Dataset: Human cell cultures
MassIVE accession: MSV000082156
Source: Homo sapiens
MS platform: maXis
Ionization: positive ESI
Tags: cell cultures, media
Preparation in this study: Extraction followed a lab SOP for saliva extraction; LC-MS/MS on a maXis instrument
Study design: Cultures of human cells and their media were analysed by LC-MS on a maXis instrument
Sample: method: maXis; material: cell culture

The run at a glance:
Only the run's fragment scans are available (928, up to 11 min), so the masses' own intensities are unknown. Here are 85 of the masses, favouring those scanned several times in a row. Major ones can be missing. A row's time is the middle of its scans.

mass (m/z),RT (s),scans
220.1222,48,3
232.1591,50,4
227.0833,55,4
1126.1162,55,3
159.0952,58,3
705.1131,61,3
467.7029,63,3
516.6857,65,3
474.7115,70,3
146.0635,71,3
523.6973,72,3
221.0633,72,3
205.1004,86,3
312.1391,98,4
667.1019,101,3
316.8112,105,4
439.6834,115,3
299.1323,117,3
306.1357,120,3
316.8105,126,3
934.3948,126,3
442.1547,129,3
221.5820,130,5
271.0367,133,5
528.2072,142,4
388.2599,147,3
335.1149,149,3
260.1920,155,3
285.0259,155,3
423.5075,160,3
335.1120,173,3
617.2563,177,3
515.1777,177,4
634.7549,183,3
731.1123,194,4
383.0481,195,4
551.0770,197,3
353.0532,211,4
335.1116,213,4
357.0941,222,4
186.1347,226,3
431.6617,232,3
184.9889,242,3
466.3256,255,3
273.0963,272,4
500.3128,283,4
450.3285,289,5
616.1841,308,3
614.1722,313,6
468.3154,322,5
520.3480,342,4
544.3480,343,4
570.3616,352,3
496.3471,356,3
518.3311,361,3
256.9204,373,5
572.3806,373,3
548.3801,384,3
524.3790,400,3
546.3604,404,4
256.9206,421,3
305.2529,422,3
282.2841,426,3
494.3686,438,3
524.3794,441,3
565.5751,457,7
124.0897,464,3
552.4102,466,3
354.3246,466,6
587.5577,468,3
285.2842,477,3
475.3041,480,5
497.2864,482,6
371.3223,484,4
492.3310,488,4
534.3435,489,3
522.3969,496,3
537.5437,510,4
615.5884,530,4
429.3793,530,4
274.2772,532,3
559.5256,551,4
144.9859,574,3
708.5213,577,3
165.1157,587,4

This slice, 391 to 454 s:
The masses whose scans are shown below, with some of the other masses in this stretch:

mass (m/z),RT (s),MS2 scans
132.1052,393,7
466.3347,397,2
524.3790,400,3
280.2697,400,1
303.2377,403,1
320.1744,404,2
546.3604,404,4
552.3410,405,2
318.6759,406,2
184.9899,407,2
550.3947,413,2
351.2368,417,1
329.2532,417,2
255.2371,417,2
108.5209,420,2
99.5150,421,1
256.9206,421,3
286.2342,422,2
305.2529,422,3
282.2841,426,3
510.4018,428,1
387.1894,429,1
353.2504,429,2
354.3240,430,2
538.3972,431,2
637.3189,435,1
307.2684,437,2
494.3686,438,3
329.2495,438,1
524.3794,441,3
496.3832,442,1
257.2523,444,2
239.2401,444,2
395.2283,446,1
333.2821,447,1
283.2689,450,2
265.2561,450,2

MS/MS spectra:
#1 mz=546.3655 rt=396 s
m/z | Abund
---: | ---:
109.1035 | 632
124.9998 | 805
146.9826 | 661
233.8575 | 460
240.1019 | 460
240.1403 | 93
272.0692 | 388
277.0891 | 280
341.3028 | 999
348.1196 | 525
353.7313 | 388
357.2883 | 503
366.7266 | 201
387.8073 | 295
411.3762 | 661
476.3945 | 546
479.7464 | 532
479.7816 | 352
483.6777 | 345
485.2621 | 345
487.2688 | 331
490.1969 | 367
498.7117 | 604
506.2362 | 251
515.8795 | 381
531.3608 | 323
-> Best ion formula, uncertain: C28H53NO7P+. A better scan would help confirm this.

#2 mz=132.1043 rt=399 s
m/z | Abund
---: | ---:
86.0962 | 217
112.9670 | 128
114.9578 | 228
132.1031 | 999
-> Best ion formula, uncertain: C6H14NO2+. A better scan would help confirm this.

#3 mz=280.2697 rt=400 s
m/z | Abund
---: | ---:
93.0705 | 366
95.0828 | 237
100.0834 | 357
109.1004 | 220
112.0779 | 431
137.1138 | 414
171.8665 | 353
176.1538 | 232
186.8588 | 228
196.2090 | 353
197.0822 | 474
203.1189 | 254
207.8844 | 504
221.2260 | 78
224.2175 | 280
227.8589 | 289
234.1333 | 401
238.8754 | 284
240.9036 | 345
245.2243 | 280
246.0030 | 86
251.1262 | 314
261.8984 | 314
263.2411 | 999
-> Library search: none. No formula scored well. Losses from the precursor: NH3 to 263.2411.

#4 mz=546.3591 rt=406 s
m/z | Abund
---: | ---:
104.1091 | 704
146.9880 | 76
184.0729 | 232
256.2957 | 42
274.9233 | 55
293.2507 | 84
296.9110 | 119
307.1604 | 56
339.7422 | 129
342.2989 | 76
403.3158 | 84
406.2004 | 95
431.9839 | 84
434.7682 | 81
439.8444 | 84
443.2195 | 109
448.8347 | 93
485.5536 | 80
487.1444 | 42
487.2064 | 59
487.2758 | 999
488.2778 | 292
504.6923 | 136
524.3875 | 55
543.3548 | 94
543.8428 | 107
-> Best ion formula, uncertain: C26H54NNaO7P+.

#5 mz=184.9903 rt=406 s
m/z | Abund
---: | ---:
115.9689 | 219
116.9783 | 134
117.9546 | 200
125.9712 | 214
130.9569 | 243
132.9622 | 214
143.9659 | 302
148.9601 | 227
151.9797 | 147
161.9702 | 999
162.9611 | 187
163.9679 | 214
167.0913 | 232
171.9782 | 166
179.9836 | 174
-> Likely inorganic or metal-containing ion. A better scan would help confirm this.

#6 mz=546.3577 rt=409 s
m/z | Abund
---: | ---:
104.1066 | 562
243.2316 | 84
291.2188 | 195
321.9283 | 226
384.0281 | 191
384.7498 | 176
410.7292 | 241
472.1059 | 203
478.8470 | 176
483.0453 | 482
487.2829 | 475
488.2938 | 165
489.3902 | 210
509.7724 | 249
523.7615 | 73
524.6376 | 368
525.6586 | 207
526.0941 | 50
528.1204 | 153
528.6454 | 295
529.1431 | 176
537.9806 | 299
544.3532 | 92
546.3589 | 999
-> Tentatively the lipid LPC 18:0 or its isomer PC O-18:0 (C26H54NO7P, [M+Na]+). Some main peaks are unassigned, so the spectrum may be mixed.

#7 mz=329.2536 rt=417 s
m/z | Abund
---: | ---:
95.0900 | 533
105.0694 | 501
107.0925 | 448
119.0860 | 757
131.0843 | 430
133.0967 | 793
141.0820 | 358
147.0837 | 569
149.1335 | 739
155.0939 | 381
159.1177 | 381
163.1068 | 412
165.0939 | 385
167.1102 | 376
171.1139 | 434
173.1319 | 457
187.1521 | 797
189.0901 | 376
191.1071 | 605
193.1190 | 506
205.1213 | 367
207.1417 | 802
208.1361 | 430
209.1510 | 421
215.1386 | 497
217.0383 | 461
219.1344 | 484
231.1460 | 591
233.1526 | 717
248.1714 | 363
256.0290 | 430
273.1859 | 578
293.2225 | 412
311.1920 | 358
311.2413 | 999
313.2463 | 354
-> Best ion formula, uncertain: C22H33O2+. A better scan would help confirm this.

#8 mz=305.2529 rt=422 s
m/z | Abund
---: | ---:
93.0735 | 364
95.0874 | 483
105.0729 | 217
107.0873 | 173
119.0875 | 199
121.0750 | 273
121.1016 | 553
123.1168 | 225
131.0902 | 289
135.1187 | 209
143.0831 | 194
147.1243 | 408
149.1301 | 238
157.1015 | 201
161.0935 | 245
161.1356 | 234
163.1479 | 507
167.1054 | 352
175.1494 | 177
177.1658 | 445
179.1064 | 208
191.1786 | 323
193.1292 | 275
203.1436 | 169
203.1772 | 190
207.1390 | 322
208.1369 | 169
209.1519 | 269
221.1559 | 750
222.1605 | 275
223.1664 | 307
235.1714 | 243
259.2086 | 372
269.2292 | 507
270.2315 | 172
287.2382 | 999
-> Best ion formula, uncertain: C20H33O2+. A better scan would help confirm this.
Peaks:
287.2382 = C20H31O+
269.2292 = C20H29+
259.2086 = C18H27O+
235.1714 = C15H23O2+
221.1559 = C14H21O2+
207.1390 = C13H19O2+
203.1436 = C14H19O+
191.1786 = C14H23+
179.1064 = C11H15O2+
177.1658 = C13H21+
175.1494 = C13H19+
163.1479 = C12H19+
157.1015 = C12H13+
135.1187 = C10H15+
123.1168 = C9H15+
121.1016 = C9H13+
119.0875 = C9H11+
107.0873 = C8H11+
95.0874 = C7H11+

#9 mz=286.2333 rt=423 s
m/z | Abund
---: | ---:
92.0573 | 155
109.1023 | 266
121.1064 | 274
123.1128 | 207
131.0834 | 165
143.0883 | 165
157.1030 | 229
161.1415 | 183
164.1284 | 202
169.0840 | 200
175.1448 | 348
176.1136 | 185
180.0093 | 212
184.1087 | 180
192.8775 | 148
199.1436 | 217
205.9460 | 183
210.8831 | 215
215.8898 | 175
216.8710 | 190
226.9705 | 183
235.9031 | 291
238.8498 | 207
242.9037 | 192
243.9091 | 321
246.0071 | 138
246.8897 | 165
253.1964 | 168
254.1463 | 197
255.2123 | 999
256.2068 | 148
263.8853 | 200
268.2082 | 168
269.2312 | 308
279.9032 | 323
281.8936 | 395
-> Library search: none. No formula scored well. Low-mass fragments fit 164.1284 C7H18NO3+, 161.1415 C6H17N4O+, 109.1023 C8H13+.

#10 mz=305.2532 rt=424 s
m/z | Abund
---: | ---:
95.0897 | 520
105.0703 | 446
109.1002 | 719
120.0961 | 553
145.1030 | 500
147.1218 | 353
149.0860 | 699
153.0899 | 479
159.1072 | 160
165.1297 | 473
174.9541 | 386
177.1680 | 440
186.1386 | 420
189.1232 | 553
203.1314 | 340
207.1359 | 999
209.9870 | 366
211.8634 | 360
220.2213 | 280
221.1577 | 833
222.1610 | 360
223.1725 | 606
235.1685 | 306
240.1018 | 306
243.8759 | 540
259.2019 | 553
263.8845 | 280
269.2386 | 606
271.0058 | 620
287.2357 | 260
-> Best ion formula, uncertain: C20H33O2+. A better scan would help confirm this.

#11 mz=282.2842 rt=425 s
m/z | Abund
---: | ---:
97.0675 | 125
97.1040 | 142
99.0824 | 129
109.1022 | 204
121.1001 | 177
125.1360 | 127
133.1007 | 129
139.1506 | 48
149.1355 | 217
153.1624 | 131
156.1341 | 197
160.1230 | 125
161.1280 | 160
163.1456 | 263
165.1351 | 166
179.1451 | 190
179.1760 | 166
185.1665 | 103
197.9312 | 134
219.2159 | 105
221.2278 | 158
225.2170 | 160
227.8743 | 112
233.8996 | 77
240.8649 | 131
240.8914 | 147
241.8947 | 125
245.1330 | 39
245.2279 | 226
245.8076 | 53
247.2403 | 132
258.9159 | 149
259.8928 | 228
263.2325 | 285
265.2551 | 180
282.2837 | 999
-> Best ion formula, uncertain: C18H36NO+. A better scan would help confirm this. Some main peaks are unassigned, so the spectrum may be mixed.

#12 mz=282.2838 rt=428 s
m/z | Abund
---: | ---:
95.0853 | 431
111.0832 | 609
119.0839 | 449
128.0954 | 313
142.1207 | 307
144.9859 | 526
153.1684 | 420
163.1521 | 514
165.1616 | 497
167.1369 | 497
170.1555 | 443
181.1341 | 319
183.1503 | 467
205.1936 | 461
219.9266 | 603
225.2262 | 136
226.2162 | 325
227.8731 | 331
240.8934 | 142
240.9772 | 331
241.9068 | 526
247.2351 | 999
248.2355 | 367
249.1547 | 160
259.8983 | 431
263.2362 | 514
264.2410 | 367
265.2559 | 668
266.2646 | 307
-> Best ion formula, uncertain: C18H36NO+. A better scan would help confirm this. Some main peaks are unassigned, so the spectrum may be mixed.

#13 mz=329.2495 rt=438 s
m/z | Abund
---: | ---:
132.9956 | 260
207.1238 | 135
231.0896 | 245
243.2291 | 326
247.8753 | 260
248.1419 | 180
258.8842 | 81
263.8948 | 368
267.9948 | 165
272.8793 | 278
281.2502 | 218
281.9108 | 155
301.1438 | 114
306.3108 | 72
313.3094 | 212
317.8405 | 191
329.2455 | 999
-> Best ion formula, uncertain: C20H34NaO2+. This ion alone may not settle the call. Some main peaks are unassigned, so the spectrum may be mixed.

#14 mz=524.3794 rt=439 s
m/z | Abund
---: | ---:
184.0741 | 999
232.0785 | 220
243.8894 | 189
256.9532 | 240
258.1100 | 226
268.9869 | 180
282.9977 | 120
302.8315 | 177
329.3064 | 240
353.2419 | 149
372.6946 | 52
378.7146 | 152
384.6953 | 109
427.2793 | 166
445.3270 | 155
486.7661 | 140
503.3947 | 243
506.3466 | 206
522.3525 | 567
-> Best ion formula, uncertain: C26H55NO7P+. A better scan would help confirm this.

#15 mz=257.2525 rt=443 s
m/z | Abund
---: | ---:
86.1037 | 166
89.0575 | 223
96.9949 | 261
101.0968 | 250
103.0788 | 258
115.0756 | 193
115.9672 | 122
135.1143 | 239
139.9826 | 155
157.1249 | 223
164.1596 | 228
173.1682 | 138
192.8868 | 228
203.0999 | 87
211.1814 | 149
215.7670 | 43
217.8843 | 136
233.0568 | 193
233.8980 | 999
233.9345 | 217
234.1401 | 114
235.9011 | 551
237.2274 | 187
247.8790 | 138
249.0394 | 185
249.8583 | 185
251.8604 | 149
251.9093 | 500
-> Best ion formula, uncertain: C16H33O2+. A better scan would help confirm this.

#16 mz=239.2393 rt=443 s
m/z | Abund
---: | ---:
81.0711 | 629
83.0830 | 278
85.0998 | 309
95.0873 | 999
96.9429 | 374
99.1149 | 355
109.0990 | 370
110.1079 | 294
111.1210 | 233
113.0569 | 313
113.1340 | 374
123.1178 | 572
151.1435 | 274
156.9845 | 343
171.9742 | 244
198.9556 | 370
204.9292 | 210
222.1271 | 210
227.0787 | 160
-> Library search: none. Ranked ion formulas (unconfirmed): C16H31O+ 0.42. Low-mass fragments fit 123.1178 C9H15+, 113.1340 C8H17+, 95.0873 C7H11+, 81.0711 C6H9+.

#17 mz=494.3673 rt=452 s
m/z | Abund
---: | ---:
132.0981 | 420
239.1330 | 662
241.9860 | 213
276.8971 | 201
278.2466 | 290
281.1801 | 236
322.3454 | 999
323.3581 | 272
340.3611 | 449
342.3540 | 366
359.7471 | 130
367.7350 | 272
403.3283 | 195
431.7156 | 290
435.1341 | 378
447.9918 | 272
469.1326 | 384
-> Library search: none. Ranked ion formulas (unconfirmed): C32H48NO3+ 0.17.

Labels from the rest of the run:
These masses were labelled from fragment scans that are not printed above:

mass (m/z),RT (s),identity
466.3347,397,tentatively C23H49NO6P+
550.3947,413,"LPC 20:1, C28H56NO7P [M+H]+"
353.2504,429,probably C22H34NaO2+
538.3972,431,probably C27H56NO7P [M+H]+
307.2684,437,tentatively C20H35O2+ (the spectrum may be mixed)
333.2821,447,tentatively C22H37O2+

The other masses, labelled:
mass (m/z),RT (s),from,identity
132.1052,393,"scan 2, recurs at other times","tentatively C6H14NO2+ (perhaps background, or a peak's tail)"
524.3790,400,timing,probably [M+H]+ of the molecule that gives 546.3604 (tentatively LPC 18:0 or its isomer PC O-18:0)
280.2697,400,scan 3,unlabelled
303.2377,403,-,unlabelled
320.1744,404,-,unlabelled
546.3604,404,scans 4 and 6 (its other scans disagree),"tentatively LPC 18:0 or its isomer PC O-18:0, C26H54NO7P [M+Na]+ (the spectrum may be mixed)"
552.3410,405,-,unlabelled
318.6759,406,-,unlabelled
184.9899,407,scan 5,probably an inorganic or metal-containing ion
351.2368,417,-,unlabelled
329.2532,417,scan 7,tentatively C22H33O2+
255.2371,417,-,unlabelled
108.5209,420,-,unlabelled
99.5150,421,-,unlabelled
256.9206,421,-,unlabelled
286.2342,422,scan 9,unlabelled
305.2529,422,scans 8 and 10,tentatively C20H33O2+
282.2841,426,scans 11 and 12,tentatively C18H36NO+ (the spectrum may be mixed)
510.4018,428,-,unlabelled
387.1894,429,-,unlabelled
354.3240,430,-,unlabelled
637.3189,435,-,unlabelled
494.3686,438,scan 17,unlabelled
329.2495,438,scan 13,tentatively C20H34NaO2+ (the spectrum may be mixed)
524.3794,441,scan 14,tentatively C26H55NO7P+
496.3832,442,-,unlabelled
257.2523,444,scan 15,tentatively C16H33O2+
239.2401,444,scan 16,unlabelled
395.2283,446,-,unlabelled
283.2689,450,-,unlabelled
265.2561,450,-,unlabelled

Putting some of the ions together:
- At 404 s, 2 masses probably come from one molecule, tentatively LPC 18:0 or its isomer PC O-18:0 (C26H54NO7P): 546.3604 [M+Na]+ and 524.3790 [M+H]+.